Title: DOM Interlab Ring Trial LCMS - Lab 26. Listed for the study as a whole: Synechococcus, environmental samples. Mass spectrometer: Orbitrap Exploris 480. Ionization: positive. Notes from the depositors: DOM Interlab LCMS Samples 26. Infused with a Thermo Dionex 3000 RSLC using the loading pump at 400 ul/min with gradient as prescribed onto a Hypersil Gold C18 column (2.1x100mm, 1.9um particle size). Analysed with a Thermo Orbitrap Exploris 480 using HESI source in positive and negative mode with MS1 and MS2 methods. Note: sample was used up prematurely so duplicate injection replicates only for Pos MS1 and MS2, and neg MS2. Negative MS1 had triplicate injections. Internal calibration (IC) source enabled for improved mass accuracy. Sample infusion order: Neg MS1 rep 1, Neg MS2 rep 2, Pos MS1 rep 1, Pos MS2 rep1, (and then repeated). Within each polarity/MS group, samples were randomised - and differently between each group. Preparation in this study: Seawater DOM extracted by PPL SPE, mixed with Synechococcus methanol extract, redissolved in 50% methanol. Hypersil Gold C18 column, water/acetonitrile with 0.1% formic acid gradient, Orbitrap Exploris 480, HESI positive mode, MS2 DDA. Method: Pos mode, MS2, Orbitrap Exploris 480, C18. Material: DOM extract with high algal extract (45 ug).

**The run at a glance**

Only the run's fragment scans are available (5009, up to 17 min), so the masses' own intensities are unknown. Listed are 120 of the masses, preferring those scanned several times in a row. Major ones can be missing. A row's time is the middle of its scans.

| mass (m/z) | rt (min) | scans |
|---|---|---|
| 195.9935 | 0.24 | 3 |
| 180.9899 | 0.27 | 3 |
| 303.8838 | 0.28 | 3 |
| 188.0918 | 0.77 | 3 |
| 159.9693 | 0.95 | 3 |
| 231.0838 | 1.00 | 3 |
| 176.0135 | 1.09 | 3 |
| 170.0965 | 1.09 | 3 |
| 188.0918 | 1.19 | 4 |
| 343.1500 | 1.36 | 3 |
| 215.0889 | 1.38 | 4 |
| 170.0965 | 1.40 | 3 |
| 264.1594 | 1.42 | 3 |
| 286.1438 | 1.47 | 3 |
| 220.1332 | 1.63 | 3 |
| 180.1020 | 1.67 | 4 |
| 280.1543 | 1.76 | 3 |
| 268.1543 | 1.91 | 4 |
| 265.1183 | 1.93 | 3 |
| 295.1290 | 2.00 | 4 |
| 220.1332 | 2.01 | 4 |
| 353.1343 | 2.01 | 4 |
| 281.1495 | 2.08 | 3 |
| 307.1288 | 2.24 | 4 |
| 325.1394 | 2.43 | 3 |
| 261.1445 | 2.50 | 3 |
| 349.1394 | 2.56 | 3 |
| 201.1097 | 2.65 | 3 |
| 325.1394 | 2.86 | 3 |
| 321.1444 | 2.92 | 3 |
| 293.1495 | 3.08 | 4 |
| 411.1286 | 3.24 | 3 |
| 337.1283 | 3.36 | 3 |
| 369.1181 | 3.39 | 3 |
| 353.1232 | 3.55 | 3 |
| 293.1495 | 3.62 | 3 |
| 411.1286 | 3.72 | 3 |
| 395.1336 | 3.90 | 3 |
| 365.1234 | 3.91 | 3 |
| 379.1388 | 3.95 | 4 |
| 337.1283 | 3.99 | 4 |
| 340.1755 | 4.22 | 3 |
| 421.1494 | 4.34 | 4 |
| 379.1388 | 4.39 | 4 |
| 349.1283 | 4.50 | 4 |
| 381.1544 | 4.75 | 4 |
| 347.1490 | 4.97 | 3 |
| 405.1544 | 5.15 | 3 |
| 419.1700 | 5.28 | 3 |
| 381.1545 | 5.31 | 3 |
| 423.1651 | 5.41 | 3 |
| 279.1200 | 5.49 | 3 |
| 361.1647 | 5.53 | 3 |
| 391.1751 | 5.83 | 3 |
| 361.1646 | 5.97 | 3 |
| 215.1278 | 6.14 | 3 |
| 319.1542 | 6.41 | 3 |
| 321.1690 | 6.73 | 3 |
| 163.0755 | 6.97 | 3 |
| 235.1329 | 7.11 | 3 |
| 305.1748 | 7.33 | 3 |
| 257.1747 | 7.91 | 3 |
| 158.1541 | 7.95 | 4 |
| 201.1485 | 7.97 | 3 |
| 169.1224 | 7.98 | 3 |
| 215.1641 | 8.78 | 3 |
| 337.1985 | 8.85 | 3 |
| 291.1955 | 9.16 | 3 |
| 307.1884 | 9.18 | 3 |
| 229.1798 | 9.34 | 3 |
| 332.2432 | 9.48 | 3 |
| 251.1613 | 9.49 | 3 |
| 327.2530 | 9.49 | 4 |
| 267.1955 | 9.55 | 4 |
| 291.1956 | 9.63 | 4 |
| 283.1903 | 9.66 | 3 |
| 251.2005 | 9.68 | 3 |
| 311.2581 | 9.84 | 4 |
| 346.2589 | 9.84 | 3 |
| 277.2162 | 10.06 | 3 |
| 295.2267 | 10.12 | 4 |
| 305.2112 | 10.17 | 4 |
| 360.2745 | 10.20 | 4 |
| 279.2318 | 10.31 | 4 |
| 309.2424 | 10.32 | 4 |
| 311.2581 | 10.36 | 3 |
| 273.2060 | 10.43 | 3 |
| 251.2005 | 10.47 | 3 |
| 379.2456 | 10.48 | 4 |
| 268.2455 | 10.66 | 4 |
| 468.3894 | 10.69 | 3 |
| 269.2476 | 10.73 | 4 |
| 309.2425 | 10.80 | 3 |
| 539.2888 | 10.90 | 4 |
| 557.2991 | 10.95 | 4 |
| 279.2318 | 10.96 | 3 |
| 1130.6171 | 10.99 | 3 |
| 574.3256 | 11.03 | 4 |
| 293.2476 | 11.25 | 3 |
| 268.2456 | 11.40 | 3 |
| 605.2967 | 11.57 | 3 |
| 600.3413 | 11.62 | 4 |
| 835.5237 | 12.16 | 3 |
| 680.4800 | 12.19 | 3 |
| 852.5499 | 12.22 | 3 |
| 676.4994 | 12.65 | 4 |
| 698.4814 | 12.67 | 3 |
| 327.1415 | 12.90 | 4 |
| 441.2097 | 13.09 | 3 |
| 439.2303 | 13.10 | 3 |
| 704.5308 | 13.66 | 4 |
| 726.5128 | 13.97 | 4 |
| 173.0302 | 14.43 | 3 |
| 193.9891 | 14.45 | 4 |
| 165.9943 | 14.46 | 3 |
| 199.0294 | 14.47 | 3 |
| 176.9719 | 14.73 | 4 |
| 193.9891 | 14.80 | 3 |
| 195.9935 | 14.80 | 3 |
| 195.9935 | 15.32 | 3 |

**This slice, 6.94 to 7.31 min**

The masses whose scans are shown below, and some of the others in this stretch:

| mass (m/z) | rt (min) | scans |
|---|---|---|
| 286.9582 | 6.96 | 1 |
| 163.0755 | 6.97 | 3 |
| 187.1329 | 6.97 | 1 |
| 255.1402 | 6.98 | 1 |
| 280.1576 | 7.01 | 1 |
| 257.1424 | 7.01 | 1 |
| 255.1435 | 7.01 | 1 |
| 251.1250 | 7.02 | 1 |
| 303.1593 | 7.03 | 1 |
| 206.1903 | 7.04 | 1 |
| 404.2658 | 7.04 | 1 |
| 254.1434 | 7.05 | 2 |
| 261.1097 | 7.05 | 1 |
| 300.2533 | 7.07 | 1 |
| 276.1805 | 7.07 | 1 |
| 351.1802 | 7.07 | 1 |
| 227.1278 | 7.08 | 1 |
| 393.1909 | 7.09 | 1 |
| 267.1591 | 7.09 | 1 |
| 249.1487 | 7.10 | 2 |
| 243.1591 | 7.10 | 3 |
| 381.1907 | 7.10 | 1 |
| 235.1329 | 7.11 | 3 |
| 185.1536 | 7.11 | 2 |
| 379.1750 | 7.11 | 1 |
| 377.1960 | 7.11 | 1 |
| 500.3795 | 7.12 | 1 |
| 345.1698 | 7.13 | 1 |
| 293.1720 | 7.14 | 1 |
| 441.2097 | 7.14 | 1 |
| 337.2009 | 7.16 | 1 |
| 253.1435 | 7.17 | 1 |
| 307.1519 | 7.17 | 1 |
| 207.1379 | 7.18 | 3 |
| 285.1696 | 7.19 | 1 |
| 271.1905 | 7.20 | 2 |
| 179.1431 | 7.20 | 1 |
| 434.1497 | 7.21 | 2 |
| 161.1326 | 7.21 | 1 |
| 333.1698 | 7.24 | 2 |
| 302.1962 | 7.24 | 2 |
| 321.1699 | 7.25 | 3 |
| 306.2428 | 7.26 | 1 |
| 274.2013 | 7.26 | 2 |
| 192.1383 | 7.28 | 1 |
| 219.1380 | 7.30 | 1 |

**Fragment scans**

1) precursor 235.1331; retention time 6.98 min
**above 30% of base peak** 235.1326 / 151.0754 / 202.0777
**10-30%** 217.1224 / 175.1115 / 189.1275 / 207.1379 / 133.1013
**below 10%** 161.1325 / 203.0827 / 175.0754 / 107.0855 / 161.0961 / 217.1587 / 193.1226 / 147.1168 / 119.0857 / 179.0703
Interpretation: Ion C14H19O3+, likely [M+H]+ of C14H18O3; structure open. (p = 0.83).
Fragment ions:
  m/z 107.0855 C8H11+ (C6H8O3 lost)
  m/z 119.0857 C9H11+ (C5H8O3 lost)
  m/z 133.1013 C10H13+ (C4H6O3 lost)
  m/z 147.1168 C11H15+ (C3H4O3 lost)
  m/z 151.0754 C9H11O2+ (C5H8O lost)
  m/z 161.0961 C11H13O+ (C3H6O2 lost)
  m/z 161.1325 C12H17+ (C2H2O3 lost)
  m/z 175.0754 C11H11O2+ (C3H8O lost)
  m/z 175.1115 C12H15O+ (C2H4O2 lost)
  m/z 179.0703 C10H11O3+ (C4H8 lost)
  m/z 189.1275 C13H17O+ (CH2O2 lost)
  m/z 193.1226 C12H17O2+ (C2H2O lost)
  m/z 207.1379 C13H19O2+ (CO lost)
  m/z 217.1224 C14H17O2+ (H2O lost)
  m/z 235.1326 C14H19O3+ precursor

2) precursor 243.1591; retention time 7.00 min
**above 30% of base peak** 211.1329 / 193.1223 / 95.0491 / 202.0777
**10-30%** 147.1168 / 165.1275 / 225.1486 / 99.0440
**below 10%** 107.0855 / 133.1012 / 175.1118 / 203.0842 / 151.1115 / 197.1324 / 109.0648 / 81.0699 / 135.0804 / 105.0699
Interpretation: Ion C13H23O4+, likely [M+H]+ of C13H22O4; structure open. (p = 0.97).
Possible structures for C13H22O4 [M+H]+ (probability):
  methyl 8,11-dioxododecanoate, COC(=O)CCCCCCC(=O)CCC(C)=O: 0.11
  something else: 0.89
Fragment ions:
  m/z 81.0699 C6H9+ (C7H14O4 lost)
  m/z 95.0491 C6H7O+ (C7H16O3 lost)
  m/z 99.0440 C5H7O2+ (C8H16O2 lost)
  m/z 107.0855 C8H11+ (C5H12O4 lost)
  m/z 109.0648 C7H9O+ (C6H14O3 lost)
  m/z 133.1012 C10H13+
  m/z 147.1168 C11H15+
  m/z 151.1115 C10H15O+ (C3H8O3 lost)
  m/z 165.1275 C11H17O+ (C2H6O3 lost)
  m/z 175.1118 C12H15O+
  m/z 193.1223 C12H17O2+
  m/z 211.1329 C12H19O3+ (CH4O lost)
  m/z 225.1486 C13H21O3+ (H2O lost)

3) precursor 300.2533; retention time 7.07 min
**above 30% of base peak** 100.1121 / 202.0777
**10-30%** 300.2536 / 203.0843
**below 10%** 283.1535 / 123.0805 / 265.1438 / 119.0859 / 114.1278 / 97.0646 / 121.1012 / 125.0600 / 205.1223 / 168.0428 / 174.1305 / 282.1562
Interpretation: Tentative composition C17H34NO3+. (p = 0.57).
Fragment ions:
  m/z 100.1121 C6H14N+
  m/z 300.2536 C17H34NO3+ precursor

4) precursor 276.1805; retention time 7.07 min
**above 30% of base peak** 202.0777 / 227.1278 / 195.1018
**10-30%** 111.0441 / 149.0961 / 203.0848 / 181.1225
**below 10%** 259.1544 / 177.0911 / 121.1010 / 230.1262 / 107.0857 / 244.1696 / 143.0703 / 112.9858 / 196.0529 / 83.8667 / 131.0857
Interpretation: Ion C13H26NO5+, likely [M+NH4]+ of C13H22O5; structure open. (p = 0.93). Class: Fatty Acyls.
Possible structures for C13H22O5 [M+NH4]+ (probability):
  dimethyl 6-oxoundecanedioate, COC(=O)CCCCC(=O)CCCCC(=O)OC: 0.24
  something else: 0.76
Fragment ions:
  m/z 107.0857 C8H11+
  m/z 111.0441 C6H7O2+
  m/z 149.0961 C10H13O+
  m/z 177.0911 C11H13O2+
  m/z 181.1225 C11H17O2+
  m/z 195.1018 C11H15O3+
  m/z 227.1278 C12H19O4+
  m/z 259.1544 C13H23O5+ (NH3 lost)

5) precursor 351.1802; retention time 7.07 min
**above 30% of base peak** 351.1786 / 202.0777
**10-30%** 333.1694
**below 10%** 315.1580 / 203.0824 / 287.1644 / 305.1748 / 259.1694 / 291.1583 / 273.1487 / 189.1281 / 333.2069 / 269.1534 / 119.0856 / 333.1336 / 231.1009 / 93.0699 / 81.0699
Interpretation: Ion C19H27O6+, likely [M+H]+ of C19H26O6; structure open. (p = 0.71).
Fragment ions:
  m/z 81.0699 C6H9+
  m/z 93.0699 C7H9+
  m/z 119.0856 C9H11+
  m/z 189.1281 C13H17O+ (C6H10O5 lost)
  m/z 231.1009 C14H15O3+ (C5H12O3 lost)
  m/z 259.1694 C17H23O2+ (C2H4O4 lost)
  m/z 269.1534 C18H21O2+
  m/z 273.1487 C17H21O3+ (C2H6O3 lost)
  m/z 287.1644 C18H23O3+ (CH2O2 + H2O lost)
  m/z 291.1583 C17H23O4+ (C2H4O2 lost)
  m/z 305.1748 C18H25O4+ (CH2O2 lost)
  m/z 333.1694 C19H25O5+ (H2O lost)
  m/z 351.1786 C19H27O6+ precursor

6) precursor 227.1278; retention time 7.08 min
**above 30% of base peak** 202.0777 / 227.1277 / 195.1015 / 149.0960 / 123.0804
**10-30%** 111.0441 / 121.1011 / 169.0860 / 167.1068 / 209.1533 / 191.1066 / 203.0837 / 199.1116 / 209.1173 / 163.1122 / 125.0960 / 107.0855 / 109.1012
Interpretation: Ion C12H19O4+, likely [M+H]+ of C12H18O4; structure open. (p = 0.86).
Fragment ions:
  m/z 107.0855 C8H11+ (C4H8O4 lost)
  m/z 109.1012 C8H13+ (C4H6O4 lost)
  m/z 111.0441 C6H7O2+ (C6H12O2 lost)
  m/z 125.0960 C8H13O+ (C4H6O3 lost)
  m/z 149.0960 C10H13O+ (C2H6O3 lost)
  m/z 163.1122 C11H15O+ (CH2O2 + H2O lost)
  m/z 167.1068 C10H15O2+ (C2H4O2 lost)
  m/z 169.0860 C9H13O3+ (C3H6O lost)
  m/z 191.1066 C12H15O2+ (2 H2O lost)
  m/z 195.1015 C11H15O3+ (CH4O lost)
  m/z 209.1173 C12H17O3+ (H2O lost)
  m/z 227.1277 C12H19O4+ precursor

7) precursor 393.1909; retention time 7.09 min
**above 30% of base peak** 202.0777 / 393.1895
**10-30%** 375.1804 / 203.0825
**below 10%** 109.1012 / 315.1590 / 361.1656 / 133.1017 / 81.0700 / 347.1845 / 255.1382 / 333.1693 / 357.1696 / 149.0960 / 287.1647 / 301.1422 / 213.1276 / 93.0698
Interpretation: The ion is C21H29O7+. (p = 0.95).
Possible structures for C21H28O7 [M+H]+ (probability):
  COC1C(=O)C=C(C)C2CC3OC(=O)CC4C(C)C(O)C5(O)OCC34C5C21C: 0.06
  Nothospondin, COC1=C(C)C2CC(=O)OC3CC4C(C)C(O)C(O)C(=O)C4(C)C(C1=O)C32C: 0.05
  COC1=C(C)C2CC(=O)OC3C(O)C4C(C)CC(O)C(=O)C4(C)C(C1=O)C23C: 0.04
  something else: 0.85
Fragment ions:
  m/z 81.0700 C6H9+
  m/z 93.0698 C7H9+
  m/z 109.1012 C8H13+
  m/z 133.1017 C10H13+
  m/z 149.0960 C10H13O+
  m/z 213.1276 C15H17O+ (C6H12O6 lost)
  m/z 255.1382 C17H19O2+ (C4H10O5 lost)
  m/z 287.1647 C18H23O3+ (C3H6O4 lost)
  m/z 315.1590 C19H23O4+ (C2H6O3 lost)
  m/z 333.1693 C19H25O5+ (C2H4O2 lost)
  m/z 347.1845 C20H27O5+ (CH2O2 lost)
  m/z 357.1696 C21H25O5+ (2 H2O lost)
  m/z 375.1804 C21H27O6+ (H2O lost)
  m/z 393.1895 C21H29O7+ precursor

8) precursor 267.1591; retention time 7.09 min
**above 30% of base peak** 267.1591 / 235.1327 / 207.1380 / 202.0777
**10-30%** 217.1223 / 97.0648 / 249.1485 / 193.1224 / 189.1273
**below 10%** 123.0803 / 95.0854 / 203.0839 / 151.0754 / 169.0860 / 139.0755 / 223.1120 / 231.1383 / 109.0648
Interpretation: The ion is C15H23O4+. (p = 1.00).
Fragment ions:
  m/z 95.0854 C7H11+ (C8H12O4 lost)
  m/z 97.0648 C6H9O+ (C9H14O3 lost)
  m/z 109.0648 C7H9O+ (C8H14O3 lost)
  m/z 139.0755 C8H11O2+ (C7H12O2 lost)
  m/z 151.0754 C9H11O2+ (C6H12O2 lost)
  m/z 169.0860 C9H13O3+ (C6H10O lost)
  m/z 189.1273 C13H17O+ (C2H6O3 lost)
  m/z 193.1224 C12H17O2+ (C3H6O2 lost)
  m/z 207.1380 C13H19O2+ (C2H4O2 lost)
  m/z 217.1223 C14H17O2+
  m/z 231.1383 C15H19O2+ (2 H2O lost)
  m/z 235.1327 C14H19O3+ (CH4O lost)
  m/z 249.1485 C15H21O3+ (H2O lost)
  m/z 267.1591 C15H23O4+ precursor

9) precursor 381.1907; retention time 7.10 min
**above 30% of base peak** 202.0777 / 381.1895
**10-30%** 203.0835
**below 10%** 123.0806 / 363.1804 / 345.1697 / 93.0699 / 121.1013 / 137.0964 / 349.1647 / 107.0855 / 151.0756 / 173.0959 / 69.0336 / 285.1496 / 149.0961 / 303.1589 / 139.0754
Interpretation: Ion C20H29O7+, likely [M+H]+ of C20H28O7; structure open. (p = 0.91).
Fragment ions:
  m/z 69.0336 C4H5O+
  m/z 93.0699 C7H9+
  m/z 107.0855 C8H11+
  m/z 137.0964 C9H13O+
  m/z 139.0754 C8H11O2+
  m/z 149.0961 C10H13O+
  m/z 151.0756 C9H11O2+
  m/z 173.0959 C12H13O+
  m/z 303.1589 C18H23O4+ (C2H6O3 lost)
  m/z 345.1697 C20H25O5+ (2 H2O lost)
  m/z 349.1647 C19H25O6+ (CH4O lost)
  m/z 363.1804 C20H27O6+ (H2O lost)
  m/z 381.1895 C20H29O7+ precursor

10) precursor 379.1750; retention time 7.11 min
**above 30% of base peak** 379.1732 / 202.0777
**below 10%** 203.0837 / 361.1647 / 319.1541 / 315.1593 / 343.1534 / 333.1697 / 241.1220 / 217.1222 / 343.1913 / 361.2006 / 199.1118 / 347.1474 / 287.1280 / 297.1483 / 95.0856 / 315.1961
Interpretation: Ion C20H27O7+, likely [M+H]+ of C20H26O7; structure open. This scan alone may not settle the call. (p = 0.85).
Fragment ions:
  m/z 95.0856 C7H11+
  m/z 199.1118 C14H15O+ (C6H12O6 lost)
  m/z 217.1222 C14H17O2+ (C6H10O5 lost)
  m/z 241.1220 C16H17O2+ (C4H10O5 lost)
  m/z 287.1280 C17H19O4+ (C3H8O3 lost)
  m/z 297.1483 C19H21O3+
  m/z 315.1593 C19H23O4+ (CH2O2 + H2O lost)
  m/z 319.1541 C18H23O5+ (C2H4O2 lost)
  m/z 333.1697 C19H25O5+ (CH2O2 lost)
  m/z 343.1534 C20H23O5+ (2 H2O lost)
  m/z 361.1647 C20H25O6+ (H2O lost)
  m/z 379.1732 C20H27O7+ precursor

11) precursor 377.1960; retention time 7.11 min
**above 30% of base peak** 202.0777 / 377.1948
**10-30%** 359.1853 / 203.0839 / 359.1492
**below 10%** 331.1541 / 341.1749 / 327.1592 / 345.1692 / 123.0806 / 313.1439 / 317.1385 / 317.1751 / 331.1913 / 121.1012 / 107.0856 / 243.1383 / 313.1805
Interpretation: Ion C21H29O6+, likely [M+H]+ of C21H28O6; structure open. (p = 0.80).
Fragment ions:
  m/z 107.0856 C8H11+
  m/z 243.1383 C16H19O2+ (C5H10O4 lost)
  m/z 313.1439 C19H21O4+
  m/z 313.1805 C20H25O3+ (CH2O2 + H2O lost)
  m/z 317.1385 C18H21O5+ (C3H8O lost)
  m/z 317.1751 C19H25O4+ (C2H4O2 lost)
  m/z 327.1592 C20H23O4+
  m/z 331.1541 C19H23O5+ (C2H6O lost)
  m/z 331.1913 C20H27O4+ (CH2O2 lost)
  m/z 341.1749 C21H25O4+ (2 H2O lost)
  m/z 345.1692 C20H25O5+ (CH4O lost)
  m/z 359.1853 C21H27O5+ (H2O lost)
  m/z 377.1948 C21H29O6+ precursor

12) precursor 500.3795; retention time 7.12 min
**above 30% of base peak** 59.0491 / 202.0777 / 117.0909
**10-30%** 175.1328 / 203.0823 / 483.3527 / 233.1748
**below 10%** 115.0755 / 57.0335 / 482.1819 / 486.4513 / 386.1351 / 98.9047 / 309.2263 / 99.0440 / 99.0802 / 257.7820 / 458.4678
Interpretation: Tentatively PPG (8), CC(O)COC(C)COC(C)COC(C)COC(C)COC(C)COC(C)COC(C)CO (C24H50O9, [M+NH4]+). (p = 0.68). Class: Organooxygen compounds.
Possible structures for C24H50O9 [M+NH4]+ (probability):
  PPG (8), CC(O)COC(C)COC(C)COC(C)COC(C)COC(C)COC(C)COC(C)CO: 0.68
  CC(O)COC(C)COC(C)COC(C)COCC(C)OCC(C)OCC(C)OCC(C)O: 0.06
  something else: 0.26
Fragment ions:
  m/z 57.0335 C3H5O+
  m/z 59.0491 C3H7O+
  m/z 115.0755 C6H11O2+
  m/z 117.0909 C6H13O2+
  m/z 175.1328 C9H19O3+
  m/z 233.1748 C12H25O4+
  m/z 483.3527 C24H51O9+ (NH3 lost)

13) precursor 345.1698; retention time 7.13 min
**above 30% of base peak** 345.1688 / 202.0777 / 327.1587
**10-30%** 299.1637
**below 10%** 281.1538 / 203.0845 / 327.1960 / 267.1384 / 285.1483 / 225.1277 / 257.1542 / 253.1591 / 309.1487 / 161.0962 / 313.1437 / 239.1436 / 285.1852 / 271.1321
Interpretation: The ion is C20H25O5+.

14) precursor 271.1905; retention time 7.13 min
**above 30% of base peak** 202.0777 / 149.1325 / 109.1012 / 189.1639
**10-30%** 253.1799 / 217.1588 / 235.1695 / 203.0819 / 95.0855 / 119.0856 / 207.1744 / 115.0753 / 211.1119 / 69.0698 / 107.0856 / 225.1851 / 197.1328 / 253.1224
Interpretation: Ion C15H27O4+, likely [M+H]+ of C15H26O4; structure open. (p = 0.83).
Fragment ions:
  m/z 69.0698 C5H9+
  m/z 95.0855 C7H11+ (C8H16O4 lost)
  m/z 107.0856 C8H11+ (C7H16O4 lost)
  m/z 109.1012 C8H13+ (C7H14O4 lost)
  m/z 115.0753 C6H11O2+ (C9H16O2 lost)
  m/z 119.0856 C9H11+
  m/z 149.1325 C11H17+ (C4H10O4 lost)
  m/z 189.1639 C14H21+
  m/z 207.1744 C14H23O+ (CH2O2 + H2O lost)
  m/z 217.1588 C15H21O+ (3 H2O lost)
  m/z 225.1851 C14H25O2+ (CH2O2 lost)
  m/z 235.1695 C15H23O2+ (2 H2O lost)
  m/z 253.1799 C15H25O3+ (H2O lost)

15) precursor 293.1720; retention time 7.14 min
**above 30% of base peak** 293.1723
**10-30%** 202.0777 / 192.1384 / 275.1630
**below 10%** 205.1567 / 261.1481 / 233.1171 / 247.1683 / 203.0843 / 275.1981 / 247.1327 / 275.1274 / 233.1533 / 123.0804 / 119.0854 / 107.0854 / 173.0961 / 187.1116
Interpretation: Appears at about the same time as scan 14, and the two masses fit one molecule, C15H26O4, as [M+H]+ there and [M+Na]+ here. So this ion is probably C15H26NaO4+.

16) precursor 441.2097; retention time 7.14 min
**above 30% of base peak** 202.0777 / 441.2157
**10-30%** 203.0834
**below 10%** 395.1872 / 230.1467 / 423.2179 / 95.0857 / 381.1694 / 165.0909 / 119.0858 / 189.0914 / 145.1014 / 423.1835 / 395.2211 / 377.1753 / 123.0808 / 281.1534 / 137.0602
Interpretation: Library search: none. No formula scored well. Fragments with one fitting formula: 165.0909 C10H13O2+, 95.0857 C7H11+.

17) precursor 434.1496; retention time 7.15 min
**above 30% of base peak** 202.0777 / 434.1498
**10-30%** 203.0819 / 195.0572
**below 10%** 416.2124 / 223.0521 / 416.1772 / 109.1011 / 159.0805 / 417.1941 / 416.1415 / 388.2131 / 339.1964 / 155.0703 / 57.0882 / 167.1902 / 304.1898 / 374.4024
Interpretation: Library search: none. No formula scored well.

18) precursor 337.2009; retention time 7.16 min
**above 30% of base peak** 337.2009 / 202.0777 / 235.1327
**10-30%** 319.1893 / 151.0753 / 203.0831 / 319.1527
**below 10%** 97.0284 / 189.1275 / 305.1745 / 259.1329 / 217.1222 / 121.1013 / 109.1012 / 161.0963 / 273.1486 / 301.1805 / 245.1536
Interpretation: Tentative composition C19H29O5+.

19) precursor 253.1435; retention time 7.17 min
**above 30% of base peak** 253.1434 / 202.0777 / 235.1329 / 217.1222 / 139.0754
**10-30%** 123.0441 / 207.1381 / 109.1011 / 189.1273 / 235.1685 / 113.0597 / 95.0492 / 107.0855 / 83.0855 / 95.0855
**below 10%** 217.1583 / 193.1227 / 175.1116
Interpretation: Ion C14H21O4+, likely [M+H]+ of C14H20O4; structure open. (p = 0.83).
Fragment ions:
  m/z 83.0855 C6H11+ (C8H10O4 lost)
  m/z 95.0492 C6H7O+ (C8H14O3 lost)
  m/z 95.0855 C7H11+ (C7H10O4 lost)
  m/z 107.0855 C8H11+ (C6H10O4 lost)
  m/z 109.1011 C8H13+ (C6H8O4 lost)
  m/z 113.0597 C6H9O2+ (C8H12O2 lost)
  m/z 123.0441 C7H7O2+ (C7H14O2 lost)
  m/z 139.0754 C8H11O2+ (C6H10O2 lost)
  m/z 175.1116 C12H15O+ (C2H6O3 lost)
  m/z 189.1273 C13H17O+ (CH2O2 + H2O lost)
  m/z 193.1227 C12H17O2+ (C2H4O2 lost)
  m/z 207.1381 C13H19O2+ (CH2O2 lost)
  m/z 217.1222 C14H17O2+ (2 H2O lost)
  m/z 235.1329 C14H19O3+ (H2O lost)
  m/z 253.1434 C14H21O4+ precursor

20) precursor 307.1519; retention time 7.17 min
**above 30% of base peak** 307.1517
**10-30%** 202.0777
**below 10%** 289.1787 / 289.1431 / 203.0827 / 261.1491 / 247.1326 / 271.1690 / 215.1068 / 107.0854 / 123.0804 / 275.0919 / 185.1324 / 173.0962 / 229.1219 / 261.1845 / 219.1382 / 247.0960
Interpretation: The ion is C15H24NaO5+. This ion alone may not settle the call.

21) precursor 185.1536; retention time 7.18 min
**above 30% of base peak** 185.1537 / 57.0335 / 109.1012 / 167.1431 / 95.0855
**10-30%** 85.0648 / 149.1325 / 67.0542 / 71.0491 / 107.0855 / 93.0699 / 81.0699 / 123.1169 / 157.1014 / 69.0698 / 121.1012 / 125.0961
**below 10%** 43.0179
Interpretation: Ion C11H21O2+, likely [M+H]+ of C11H20O2; structure open. (p = 0.91).
Fragment ions:
  m/z 43.0179 C2H3O+ (C9H18O lost)
  m/z 57.0335 C3H5O+ (C8H16O lost)
  m/z 67.0542 C5H7+ (C6H14O2 lost)
  m/z 69.0698 C5H9+ (C6H12O2 lost)
  m/z 71.0491 C4H7O+ (C7H14O lost)
  m/z 81.0699 C6H9+ (C5H12O2 lost)
  m/z 85.0648 C5H9O+ (C6H12O lost)
  m/z 93.0699 C7H9+
  m/z 95.0855 C7H11+ (C4H10O2 lost)
  m/z 107.0855 C8H11+
  m/z 109.1012 C8H13+ (C3H8O2 lost)
  m/z 123.1169 C9H15+ (C2H6O2 lost)
  m/z 125.0961 C8H13O+ (C3H8O lost)
  m/z 149.1325 C11H17+ (2 H2O lost)
  m/z 167.1431 C11H19O+ (H2O lost)
  m/z 185.1537 C11H21O2+ precursor

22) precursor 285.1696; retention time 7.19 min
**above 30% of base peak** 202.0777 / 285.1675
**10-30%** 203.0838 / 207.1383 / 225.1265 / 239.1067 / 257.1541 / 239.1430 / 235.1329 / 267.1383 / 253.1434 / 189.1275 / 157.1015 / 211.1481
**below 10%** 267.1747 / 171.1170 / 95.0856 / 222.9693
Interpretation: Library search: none. No formula scored well. Neutral losses: CH4O to 253.1434. Fragments with one fitting formula: 95.0856 C7H11+.

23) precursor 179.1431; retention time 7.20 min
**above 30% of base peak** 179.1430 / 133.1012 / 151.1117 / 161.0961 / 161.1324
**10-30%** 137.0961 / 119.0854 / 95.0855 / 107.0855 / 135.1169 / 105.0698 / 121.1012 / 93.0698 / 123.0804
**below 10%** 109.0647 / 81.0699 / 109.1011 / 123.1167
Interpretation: The ion is C12H19O+. (p = 1.00).
Fragment ions:
  m/z 81.0699 C6H9+ (C6H10O lost)
  m/z 93.0698 C7H9+ (C5H10O lost)
  m/z 95.0855 C7H11+ (C5H8O lost)
  m/z 105.0698 C8H9+ (C4H10O lost)
  m/z 107.0855 C8H11+ (C4H8O lost)
  m/z 109.0647 C7H9O+ (C5H10 lost)
  m/z 109.1011 C8H13+ (C4H6O lost)
  m/z 119.0854 C9H11+ (C3H8O lost)
  m/z 123.1167 C9H15+ (C3H4O lost)
  m/z 133.1012 C10H13+ (C2H6O lost)
  m/z 135.1169 C10H15+ (C2H4O lost)
  m/z 137.0961 C9H13O+ (C3H6 lost)
  m/z 151.1117 C10H15O+ (C2H4 lost)
  m/z 161.1324 C12H17+ (H2O lost)
  m/z 179.1430 C12H19O+ precursor

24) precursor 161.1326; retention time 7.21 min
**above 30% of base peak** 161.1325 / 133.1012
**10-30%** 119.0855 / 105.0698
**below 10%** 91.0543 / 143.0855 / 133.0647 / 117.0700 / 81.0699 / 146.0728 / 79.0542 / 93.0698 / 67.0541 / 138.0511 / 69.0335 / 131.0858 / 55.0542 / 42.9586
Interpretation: The ion is C12H17+. (p = 1.00).
Possible structures for C12H18O [M+H-H2O]+ (probability):
  CC1(C)C2CC=C(C3(O)CC3)C1C2: 0.06
  2-ethenyl-6-ethylidenebicyclo[2.2.2]octan-2-ol, C=CC1(O)CC2CCC1C(=CC)C2: 0.06
  something else: 0.88
Fragment ions:
  m/z 55.0542 C4H7+ (C8H10 lost)
  m/z 67.0541 C5H7+ (C7H10 lost)
  m/z 79.0542 C6H7+ (C6H10 lost)
  m/z 81.0699 C6H9+ (C6H8 lost)
  m/z 91.0543 C7H7+ (C5H10 lost)
  m/z 93.0698 C7H9+ (C5H8 lost)
  m/z 105.0698 C8H9+ (C4H8 lost)
  m/z 117.0700 C9H9+ (C3H8 lost)
  m/z 119.0855 C9H11+ (C3H6 lost)
  m/z 131.0858 C10H11+ (C2H6 lost)
  m/z 133.1012 C10H13+ (C2H4 lost)
  m/z 161.1325 C12H17+ precursor

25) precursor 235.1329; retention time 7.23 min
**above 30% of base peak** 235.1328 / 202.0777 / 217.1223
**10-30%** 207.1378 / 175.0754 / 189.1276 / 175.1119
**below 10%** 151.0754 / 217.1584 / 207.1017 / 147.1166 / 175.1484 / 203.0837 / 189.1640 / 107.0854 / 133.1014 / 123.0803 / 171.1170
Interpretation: The ion is C14H19O3+. (p = 0.99).
Fragment ions:
  m/z 107.0854 C8H11+ (C6H8O3 lost)
  m/z 133.1014 C10H13+ (C4H6O3 lost)
  m/z 147.1166 C11H15+ (C3H4O3 lost)
  m/z 151.0754 C9H11O2+ (C5H8O lost)
  m/z 171.1170 C13H15+ (CH2O2 + H2O lost)
  m/z 175.0754 C11H11O2+ (C3H8O lost)
  m/z 175.1119 C12H15O+ (C2H4O2 lost)
  m/z 189.1276 C13H17O+ (CH2O2 lost)
  m/z 207.1017 C12H15O3+ (C2H4 lost)
  m/z 207.1378 C13H19O2+ (CO lost)
  m/z 217.1223 C14H17O2+ (H2O lost)
  m/z 235.1328 C14H19O3+ precursor

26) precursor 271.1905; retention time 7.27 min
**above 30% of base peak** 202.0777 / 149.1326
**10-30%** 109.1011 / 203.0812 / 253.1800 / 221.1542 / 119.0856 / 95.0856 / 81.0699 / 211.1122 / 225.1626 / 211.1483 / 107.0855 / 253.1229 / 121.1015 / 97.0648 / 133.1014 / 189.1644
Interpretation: Ion C15H27O4+, likely [M+H]+ of C15H26O4; structure open. (p = 0.82).
Fragment ions:
  m/z 81.0699 C6H9+ (C9H18O4 lost)
  m/z 95.0856 C7H11+ (C8H16O4 lost)
  m/z 97.0648 C6H9O+ (C9H18O3 lost)
  m/z 107.0855 C8H11+ (C7H16O4 lost)
  m/z 109.1011 C8H13+ (C7H14O4 lost)
  m/z 119.0856 C9H11+
  m/z 133.1014 C10H13+
  m/z 149.1326 C11H17+ (C4H10O4 lost)
  m/z 189.1644 C14H21+
  m/z 221.1542 C14H21O2+
  m/z 253.1800 C15H25O3+ (H2O lost)

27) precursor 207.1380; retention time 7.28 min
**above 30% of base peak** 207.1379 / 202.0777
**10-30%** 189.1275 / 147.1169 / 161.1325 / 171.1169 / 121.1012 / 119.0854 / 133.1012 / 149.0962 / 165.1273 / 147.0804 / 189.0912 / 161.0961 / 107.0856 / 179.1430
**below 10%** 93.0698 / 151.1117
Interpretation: The ion is C13H19O2+. (p = 0.99).
Fragment ions:
  m/z 93.0698 C7H9+ (C6H10O2 lost)
  m/z 107.0856 C8H11+ (C5H8O2 lost)
  m/z 119.0854 C9H11+ (C4H8O2 lost)
  m/z 133.1012 C10H13+ (C3H6O2 lost)
  m/z 147.0804 C10H11O+ (C3H8O lost)
  m/z 147.1169 C11H15+ (C2H4O2 lost)
  m/z 149.0962 C10H13O+ (C3H6O lost)
  m/z 151.1117 C10H15O+ (C3H4O lost)
  m/z 161.0961 C11H13O+ (C2H6O lost)
  m/z 161.1325 C12H17+ (CH2O2 lost)
  m/z 165.1273 C11H17O+ (C2H2O lost)
  m/z 171.1169 C13H15+ (2 H2O lost)
  m/z 179.1430 C12H19O+ (CO lost)
  m/z 189.1275 C13H17O+ (H2O lost)
  m/z 207.1379 C13H19O2+ precursor

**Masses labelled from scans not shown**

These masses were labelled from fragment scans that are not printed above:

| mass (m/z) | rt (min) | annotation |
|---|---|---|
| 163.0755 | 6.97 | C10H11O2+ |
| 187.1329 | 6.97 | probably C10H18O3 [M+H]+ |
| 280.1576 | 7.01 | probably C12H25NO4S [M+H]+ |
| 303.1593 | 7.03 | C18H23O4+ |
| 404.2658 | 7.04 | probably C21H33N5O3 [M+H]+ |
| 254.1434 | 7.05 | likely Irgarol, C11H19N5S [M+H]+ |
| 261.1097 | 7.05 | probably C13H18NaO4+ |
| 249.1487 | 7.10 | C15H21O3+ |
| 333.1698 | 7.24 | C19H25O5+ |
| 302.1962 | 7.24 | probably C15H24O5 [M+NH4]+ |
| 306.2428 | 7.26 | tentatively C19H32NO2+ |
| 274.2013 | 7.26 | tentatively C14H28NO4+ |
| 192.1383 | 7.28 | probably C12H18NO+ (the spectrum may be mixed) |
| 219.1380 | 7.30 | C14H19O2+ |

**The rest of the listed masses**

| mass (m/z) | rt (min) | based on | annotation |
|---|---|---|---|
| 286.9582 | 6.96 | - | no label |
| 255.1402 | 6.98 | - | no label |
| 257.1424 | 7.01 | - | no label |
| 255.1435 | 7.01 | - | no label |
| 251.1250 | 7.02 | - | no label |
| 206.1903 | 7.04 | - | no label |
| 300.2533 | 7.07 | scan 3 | tentatively C17H34NO3+ |
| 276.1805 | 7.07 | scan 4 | probably C13H22O5 [M+NH4]+ |
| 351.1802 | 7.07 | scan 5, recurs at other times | probably C19H26O6 [M+H]+ (perhaps background, or a peak's tail) |
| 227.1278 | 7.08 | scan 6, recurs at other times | probably C12H18O4 [M+H]+ (perhaps background, or a peak's tail) |
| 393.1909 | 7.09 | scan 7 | C21H29O7+ |
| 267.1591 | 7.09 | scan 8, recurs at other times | C15H23O4+ (perhaps background, or a peak's tail) |
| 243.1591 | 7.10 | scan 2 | probably C13H22O4 [M+H]+ |
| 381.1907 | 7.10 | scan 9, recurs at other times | probably C20H28O7 [M+H]+ (perhaps background, or a peak's tail) |
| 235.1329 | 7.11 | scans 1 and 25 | probably C14H18O3 [M+H]+ |
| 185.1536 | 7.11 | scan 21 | probably C11H20O2 [M+H]+ |
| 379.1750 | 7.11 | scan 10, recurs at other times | probably C20H26O7 [M+H]+ (perhaps background, or a peak's tail) |
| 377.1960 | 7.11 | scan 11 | probably C21H28O6 [M+H]+ |
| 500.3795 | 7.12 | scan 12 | tentatively PPG (8), C24H50O9 [M+NH4]+, usually a lab contaminant |
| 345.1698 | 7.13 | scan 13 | probably C20H25O5+ |
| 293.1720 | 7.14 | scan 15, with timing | probably [M+Na]+ of the molecule that gives 271.1905 (C15H26O4) |
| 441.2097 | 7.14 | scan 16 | no label |
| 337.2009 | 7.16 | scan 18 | tentatively C19H29O5+ |
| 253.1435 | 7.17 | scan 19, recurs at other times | probably C14H20O4 [M+H]+ (perhaps background, or a peak's tail) |
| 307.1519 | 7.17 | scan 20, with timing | probably [M+Na]+ of the molecule that gives 302.1962 (C15H24O5) |
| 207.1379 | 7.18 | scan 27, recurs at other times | C13H19O2+ (perhaps background, or a peak's tail) |
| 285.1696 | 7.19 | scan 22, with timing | probably [M+H]+ of the molecule that gives 302.1962 (C15H24O5) |
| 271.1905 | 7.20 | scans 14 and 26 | probably C15H26O4 [M+H]+ |
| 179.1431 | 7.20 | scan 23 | C12H19O+ |
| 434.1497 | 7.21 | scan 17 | no label |
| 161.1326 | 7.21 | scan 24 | C12H17+ |
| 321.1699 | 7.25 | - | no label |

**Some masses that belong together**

- At 7.20 min, 2 masses probably come from one molecule, C15H26O4: 271.1905 [M+H]+ and 293.1720 [M+Na]+.
- At 7.24 min, 3 masses probably come from one molecule, C15H24O5: 302.1962 [M+NH4]+, 285.1696 [M+H]+ and 307.1519 [M+Na]+.